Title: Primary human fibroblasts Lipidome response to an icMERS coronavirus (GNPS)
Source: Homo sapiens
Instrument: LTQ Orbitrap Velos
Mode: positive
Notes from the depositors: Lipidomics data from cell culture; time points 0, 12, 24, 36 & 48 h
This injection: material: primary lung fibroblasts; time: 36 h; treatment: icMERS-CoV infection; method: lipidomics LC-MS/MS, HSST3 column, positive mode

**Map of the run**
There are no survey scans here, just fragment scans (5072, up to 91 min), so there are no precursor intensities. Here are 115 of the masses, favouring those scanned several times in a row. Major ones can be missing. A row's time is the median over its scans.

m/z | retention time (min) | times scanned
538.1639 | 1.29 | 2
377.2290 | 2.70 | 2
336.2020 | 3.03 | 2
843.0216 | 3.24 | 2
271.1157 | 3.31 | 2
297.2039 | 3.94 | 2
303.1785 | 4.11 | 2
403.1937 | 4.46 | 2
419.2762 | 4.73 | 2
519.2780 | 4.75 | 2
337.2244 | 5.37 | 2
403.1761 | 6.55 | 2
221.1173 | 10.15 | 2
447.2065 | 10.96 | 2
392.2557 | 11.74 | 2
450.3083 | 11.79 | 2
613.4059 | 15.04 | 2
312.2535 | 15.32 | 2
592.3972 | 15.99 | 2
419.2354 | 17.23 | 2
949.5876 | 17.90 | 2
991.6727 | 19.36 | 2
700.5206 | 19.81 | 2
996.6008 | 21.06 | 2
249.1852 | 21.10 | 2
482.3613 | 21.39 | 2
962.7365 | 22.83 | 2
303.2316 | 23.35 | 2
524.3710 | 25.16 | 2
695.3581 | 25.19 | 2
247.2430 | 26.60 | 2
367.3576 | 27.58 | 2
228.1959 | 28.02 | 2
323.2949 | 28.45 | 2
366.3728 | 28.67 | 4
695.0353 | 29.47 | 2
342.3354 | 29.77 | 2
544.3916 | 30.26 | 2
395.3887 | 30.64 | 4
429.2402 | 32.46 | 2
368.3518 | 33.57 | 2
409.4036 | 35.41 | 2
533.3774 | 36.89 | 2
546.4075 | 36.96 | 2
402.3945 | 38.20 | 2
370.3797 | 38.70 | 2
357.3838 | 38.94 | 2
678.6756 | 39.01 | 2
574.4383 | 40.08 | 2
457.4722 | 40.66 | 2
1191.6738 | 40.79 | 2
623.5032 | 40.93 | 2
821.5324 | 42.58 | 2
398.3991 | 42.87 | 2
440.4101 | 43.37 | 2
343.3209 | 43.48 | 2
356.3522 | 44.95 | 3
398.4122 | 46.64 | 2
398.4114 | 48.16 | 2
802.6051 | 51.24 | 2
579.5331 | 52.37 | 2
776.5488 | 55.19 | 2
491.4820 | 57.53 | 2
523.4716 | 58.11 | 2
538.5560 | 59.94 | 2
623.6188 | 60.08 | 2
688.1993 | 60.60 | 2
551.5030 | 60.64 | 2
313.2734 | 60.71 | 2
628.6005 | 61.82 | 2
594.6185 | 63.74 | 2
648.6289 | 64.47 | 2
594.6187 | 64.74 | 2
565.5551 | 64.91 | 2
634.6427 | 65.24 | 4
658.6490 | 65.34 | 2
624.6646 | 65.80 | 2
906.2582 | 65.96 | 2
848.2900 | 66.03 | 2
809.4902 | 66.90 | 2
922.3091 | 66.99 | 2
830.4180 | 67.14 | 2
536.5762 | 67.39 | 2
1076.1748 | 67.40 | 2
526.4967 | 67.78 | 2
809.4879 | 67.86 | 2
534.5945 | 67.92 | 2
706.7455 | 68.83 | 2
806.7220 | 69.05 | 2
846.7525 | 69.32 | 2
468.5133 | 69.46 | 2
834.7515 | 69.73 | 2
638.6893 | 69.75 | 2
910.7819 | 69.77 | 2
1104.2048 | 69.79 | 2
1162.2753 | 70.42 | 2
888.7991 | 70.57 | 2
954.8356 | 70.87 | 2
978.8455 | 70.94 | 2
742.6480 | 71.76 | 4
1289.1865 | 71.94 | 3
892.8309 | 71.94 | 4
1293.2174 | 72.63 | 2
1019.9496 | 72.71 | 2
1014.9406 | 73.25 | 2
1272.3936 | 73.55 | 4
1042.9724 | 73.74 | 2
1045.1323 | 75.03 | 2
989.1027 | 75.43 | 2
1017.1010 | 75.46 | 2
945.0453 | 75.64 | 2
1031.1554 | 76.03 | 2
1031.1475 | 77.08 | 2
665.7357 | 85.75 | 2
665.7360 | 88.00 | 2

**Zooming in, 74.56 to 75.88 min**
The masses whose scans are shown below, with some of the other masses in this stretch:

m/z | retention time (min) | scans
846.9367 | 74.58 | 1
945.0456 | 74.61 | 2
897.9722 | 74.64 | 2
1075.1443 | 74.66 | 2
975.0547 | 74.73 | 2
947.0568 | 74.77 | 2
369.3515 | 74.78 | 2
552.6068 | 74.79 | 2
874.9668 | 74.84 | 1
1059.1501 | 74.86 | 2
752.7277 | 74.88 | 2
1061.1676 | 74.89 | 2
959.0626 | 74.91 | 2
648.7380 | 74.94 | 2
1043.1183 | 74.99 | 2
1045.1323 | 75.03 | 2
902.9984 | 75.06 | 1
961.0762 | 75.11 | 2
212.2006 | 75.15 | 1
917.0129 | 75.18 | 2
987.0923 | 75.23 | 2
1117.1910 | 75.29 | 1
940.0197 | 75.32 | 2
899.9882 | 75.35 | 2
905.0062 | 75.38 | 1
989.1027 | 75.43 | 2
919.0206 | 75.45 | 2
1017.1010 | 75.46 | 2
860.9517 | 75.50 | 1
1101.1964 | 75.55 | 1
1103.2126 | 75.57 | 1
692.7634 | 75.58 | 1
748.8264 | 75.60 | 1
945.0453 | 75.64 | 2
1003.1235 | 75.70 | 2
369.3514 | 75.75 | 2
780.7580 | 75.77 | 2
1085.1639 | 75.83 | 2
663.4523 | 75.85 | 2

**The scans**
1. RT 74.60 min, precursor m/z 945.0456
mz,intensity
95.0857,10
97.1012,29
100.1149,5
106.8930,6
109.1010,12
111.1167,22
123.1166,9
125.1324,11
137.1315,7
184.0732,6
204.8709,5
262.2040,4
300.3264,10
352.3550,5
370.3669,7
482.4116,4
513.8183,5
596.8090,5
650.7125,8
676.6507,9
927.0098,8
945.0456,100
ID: Low-mass fragments fit 125.1324 C9H17+, 123.1166 C9H15+, 111.1167 C8H15+, 109.1010 C8H13+, 97.1012 C7H13+, 95.0857 C7H11+. No confident formula. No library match.

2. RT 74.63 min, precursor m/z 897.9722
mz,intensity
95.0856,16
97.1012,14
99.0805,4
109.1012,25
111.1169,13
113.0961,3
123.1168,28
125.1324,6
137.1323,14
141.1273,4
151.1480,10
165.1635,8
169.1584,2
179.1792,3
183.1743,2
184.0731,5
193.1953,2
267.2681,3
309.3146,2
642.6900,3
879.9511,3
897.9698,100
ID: Low-mass fragments fit 165.1635 C12H21+, 151.1480 C11H19+, 137.1323 C10H17+, 125.1324 C9H17+, 123.1168 C9H15+, 111.1169 C8H15+, 109.1012 C8H13+, 97.1012 C7H13+, 95.0856 C7H11+. No confident formula. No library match.

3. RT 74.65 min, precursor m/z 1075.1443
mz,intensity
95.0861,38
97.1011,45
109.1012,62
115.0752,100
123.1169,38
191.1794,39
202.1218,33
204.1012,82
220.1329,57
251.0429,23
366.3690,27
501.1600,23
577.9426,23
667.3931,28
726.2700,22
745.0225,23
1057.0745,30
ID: Low-mass fragments fit 123.1169 C9H15+, 109.1012 C8H13+, 97.1011 C7H13+, 95.0861 C7H11+. No confident formula. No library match.

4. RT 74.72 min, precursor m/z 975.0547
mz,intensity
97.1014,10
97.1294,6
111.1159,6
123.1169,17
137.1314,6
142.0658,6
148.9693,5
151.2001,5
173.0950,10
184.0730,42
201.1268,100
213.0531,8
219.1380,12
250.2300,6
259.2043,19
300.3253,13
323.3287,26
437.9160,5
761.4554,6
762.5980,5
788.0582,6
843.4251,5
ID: Low-mass fragments fit 142.0658 C10H8N+, 123.1169 C9H15+, 111.1159 C8H15+, 97.1014 C7H13+. No confident formula. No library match.

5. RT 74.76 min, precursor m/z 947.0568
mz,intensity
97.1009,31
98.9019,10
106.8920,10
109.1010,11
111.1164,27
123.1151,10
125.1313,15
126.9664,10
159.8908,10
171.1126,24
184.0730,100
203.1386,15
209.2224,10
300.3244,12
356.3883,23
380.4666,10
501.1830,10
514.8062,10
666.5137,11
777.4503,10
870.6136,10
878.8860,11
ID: Low-mass fragments fit 111.1164 C8H15+, 109.1010 C8H13+, 97.1009 C7H13+. No confident formula. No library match.

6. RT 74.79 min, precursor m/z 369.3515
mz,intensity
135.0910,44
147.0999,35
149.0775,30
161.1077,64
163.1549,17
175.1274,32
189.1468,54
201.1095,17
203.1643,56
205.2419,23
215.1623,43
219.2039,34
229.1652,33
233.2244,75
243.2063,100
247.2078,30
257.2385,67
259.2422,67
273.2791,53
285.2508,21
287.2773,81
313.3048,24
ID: The ion is C27H45+. This scan alone may not settle the call. Much of the strong signal is not assigned to this ion.

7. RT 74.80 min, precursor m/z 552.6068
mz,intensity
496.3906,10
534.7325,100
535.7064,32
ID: Ion formula probably C37H78NO+.

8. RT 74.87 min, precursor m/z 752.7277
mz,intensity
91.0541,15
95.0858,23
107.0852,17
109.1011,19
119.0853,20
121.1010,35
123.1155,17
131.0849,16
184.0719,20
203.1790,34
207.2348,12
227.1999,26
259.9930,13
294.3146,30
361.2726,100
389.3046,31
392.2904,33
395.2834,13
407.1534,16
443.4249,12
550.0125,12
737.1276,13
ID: Ion formula probably C51H94NO2+.

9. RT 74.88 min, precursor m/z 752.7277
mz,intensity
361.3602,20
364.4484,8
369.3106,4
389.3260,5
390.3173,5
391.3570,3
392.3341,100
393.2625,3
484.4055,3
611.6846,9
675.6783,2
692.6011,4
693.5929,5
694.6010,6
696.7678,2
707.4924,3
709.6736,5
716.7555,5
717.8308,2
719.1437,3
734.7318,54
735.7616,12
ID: Ion formula probably C51H94NO2+.

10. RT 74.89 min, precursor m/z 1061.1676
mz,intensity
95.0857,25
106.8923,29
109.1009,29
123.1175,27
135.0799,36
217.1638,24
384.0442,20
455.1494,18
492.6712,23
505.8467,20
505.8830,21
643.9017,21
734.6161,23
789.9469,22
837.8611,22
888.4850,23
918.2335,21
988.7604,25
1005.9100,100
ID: Low-mass fragments fit 123.1175 C9H15+, 109.1009 C8H13+, 95.0857 C7H11+. No confident formula. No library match.

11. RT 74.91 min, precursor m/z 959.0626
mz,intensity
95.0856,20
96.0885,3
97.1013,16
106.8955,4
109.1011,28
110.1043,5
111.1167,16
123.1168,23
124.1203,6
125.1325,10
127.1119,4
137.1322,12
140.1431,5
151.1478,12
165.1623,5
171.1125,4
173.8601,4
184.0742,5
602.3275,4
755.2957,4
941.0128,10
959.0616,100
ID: Low-mass fragments fit 151.1478 C11H19+, 140.1431 C9H18N+, 137.1322 C10H17+, 125.1325 C9H17+, 123.1168 C9H15+, 111.1167 C8H15+, 109.1011 C8H13+, 97.1013 C7H13+, 95.0856 C7H11+. No confident formula. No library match.

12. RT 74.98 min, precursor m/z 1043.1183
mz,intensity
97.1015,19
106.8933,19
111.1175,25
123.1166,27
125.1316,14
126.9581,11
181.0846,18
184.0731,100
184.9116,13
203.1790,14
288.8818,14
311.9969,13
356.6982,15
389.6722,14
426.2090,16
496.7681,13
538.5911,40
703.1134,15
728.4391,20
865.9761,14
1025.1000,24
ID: Low-mass fragments fit 125.1316 C9H17+, 123.1166 C9H15+, 111.1175 C8H15+, 97.1015 C7H13+. No confident formula. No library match.

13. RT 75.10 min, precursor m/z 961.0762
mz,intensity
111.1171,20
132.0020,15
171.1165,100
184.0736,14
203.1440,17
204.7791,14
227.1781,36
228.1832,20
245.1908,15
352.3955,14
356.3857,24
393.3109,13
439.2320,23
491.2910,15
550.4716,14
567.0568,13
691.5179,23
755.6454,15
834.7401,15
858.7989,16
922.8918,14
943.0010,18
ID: Low-mass fragments fit 171.1165 C13H15+, 111.1171 C8H15+. No confident formula. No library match.

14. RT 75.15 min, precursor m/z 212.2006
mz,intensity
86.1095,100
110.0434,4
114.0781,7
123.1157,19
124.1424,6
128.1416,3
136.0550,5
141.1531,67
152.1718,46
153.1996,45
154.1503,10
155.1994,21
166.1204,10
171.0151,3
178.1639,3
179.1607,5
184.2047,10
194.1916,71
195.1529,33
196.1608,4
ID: Ion formula probably C13H26NO+. Much of the strong signal is not assigned to this ion.

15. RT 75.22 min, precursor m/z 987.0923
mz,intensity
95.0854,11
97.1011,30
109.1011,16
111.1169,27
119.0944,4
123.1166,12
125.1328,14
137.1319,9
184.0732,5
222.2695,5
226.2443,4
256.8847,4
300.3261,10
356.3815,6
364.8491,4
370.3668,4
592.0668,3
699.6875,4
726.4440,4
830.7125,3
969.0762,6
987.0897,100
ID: Low-mass fragments fit 137.1319 C10H17+, 125.1328 C9H17+, 123.1166 C9H15+, 111.1169 C8H15+, 109.1011 C8H13+, 97.1011 C7H13+, 95.0854 C7H11+. No confident formula. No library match.

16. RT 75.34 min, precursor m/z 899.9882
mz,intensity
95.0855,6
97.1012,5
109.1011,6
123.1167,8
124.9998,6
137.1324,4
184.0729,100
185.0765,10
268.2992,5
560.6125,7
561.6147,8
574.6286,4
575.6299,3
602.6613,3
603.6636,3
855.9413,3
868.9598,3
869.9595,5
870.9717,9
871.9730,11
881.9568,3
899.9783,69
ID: Low-mass fragments fit 123.1167 C9H15+, 109.1011 C8H13+, 97.1012 C7H13+, 95.0855 C7H11+. No confident formula. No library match.

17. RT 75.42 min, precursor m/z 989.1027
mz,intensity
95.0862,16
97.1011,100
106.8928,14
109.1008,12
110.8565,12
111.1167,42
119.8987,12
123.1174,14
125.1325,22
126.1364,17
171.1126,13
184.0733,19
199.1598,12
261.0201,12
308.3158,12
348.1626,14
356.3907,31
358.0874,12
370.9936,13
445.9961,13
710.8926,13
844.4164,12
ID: Low-mass fragments fit 125.1325 C9H17+, 123.1174 C9H15+, 111.1167 C8H15+, 109.1008 C8H13+, 97.1011 C7H13+, 95.0862 C7H11+. No confident formula. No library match.

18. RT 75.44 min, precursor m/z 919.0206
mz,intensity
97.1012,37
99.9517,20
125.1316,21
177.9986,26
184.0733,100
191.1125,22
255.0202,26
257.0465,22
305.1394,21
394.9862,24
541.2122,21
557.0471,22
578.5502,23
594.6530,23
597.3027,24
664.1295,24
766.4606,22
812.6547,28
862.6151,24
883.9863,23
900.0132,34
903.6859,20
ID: Precursor loses H2O + NH3 to 883.9863. Low-mass fragments fit 125.1316 C9H17+, 97.1012 C7H13+. No confident formula. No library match.

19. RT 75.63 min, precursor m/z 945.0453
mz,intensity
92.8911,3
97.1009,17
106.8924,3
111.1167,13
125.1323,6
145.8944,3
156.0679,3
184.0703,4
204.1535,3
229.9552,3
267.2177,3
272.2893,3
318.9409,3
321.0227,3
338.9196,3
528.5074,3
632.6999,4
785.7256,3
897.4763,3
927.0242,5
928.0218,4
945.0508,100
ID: Precursor loses NH3 to 928.0218. Low-mass fragments fit 125.1323 C9H17+, 111.1167 C8H15+, 97.1009 C7H13+. No confident formula. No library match.

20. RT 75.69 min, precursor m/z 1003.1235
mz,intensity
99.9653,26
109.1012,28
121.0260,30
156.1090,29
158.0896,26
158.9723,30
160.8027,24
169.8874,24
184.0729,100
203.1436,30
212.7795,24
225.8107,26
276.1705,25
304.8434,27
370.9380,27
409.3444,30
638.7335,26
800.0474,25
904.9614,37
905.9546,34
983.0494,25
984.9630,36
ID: Precursor loses C8H13NO5 to 800.0474. Low-mass fragments fit 109.1012 C8H13+. No confident formula. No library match.

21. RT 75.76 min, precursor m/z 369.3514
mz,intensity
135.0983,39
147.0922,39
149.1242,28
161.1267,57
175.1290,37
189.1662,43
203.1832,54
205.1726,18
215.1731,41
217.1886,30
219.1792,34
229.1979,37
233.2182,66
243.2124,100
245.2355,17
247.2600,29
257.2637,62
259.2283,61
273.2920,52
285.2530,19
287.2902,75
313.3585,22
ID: Ion formula probably C27H45+. Much of the strong signal is not assigned to this ion.

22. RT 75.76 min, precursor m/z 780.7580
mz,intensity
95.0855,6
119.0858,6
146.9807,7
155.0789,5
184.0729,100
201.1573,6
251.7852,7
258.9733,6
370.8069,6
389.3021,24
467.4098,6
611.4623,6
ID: Low-mass fragments fit 119.0858 C9H11+, 95.0855 C7H11+. No confident formula. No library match.

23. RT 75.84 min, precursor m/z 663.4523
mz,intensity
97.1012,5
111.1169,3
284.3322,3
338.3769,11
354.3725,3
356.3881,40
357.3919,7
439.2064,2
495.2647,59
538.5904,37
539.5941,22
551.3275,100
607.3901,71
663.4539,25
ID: Likely Tris(2,4-di-tert-butylphenyl)phosphate, CC(C)(C)c1ccc(OP(=O)(Oc2ccc(C(C)(C)C)cc2C(C)(C)C)Oc2ccc(C(C)(C)C)cc2C(C)(C)C)c(C(C)(C)C)c1 (C42H63O4P, [M+H]+). This scan alone may not settle the call. Estimated probability 0.74.
Assigned peaks: 97.1012 C7H13+; 495.2647 C30H40O4P+; 551.3275 C34H48O4P+; 607.3901 C38H56O4P+; 663.4539 C42H64O4P+ (precursor)
Structure candidates for C42H63O4P [M+H]+, most likely first: Tris(2,4-di-tert-butylphenyl)phosphate, CC(C)(C)c1ccc(OP(=O)(Oc2ccc(C(C)(C)C)cc2C(C)(C)C)Oc2ccc(C(C)(C)C)cc2C(C)(C)C)c(C(C)(C)C)c1 (0.74); tris(3,5-ditert-butylphenyl) phosphate, CC(C)(C)c1cc(OP(=O)(Oc2cc(C(C)(C)C)cc(C(C)(C)C)c2)Oc2cc(C(C)(C)C)cc(C(C)(C)C)c2)cc(C(C)(C)C)c1 (0.04); other (0.22)

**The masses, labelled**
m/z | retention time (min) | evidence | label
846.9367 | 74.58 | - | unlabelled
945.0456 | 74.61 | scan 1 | unlabelled
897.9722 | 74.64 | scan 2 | unlabelled
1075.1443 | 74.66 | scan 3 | unlabelled
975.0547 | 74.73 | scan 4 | unlabelled
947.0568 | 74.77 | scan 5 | unlabelled
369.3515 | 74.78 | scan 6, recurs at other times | probably C27H45+ (the spectrum may be mixed) (perhaps background, or a peak's tail)
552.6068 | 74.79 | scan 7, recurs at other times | tentatively C37H78NO+ (perhaps background, or a peak's tail)
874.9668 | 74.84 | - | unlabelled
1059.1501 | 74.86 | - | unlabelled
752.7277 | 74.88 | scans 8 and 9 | tentatively C51H94NO2+
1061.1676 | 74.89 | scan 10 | unlabelled
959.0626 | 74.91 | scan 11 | unlabelled
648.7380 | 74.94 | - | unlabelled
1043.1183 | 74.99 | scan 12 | unlabelled
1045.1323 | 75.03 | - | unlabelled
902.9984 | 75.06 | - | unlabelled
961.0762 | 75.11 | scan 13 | unlabelled
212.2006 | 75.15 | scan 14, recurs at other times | tentatively C13H26NO+ (the spectrum may be mixed) (perhaps background, or a peak's tail)
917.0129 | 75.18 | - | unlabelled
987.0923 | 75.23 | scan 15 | unlabelled
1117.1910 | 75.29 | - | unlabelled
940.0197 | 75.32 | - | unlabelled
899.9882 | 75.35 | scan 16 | unlabelled
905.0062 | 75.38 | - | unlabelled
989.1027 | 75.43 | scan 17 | unlabelled
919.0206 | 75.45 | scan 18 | unlabelled
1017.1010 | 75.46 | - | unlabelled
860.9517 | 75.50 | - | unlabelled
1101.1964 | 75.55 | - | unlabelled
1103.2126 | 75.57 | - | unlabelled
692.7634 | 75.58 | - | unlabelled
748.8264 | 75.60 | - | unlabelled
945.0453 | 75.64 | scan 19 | unlabelled
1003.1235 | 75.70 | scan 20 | unlabelled
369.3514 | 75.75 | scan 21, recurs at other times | tentatively C27H45+ (the spectrum may be mixed) (perhaps background, or a peak's tail)
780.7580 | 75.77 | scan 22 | unlabelled
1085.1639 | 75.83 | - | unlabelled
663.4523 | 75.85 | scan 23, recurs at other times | likely Tris(2,4-di-tert-butylphenyl)phosphate, C42H63O4P [M+H]+, usually a lab contaminant (perhaps background, or a peak's tail)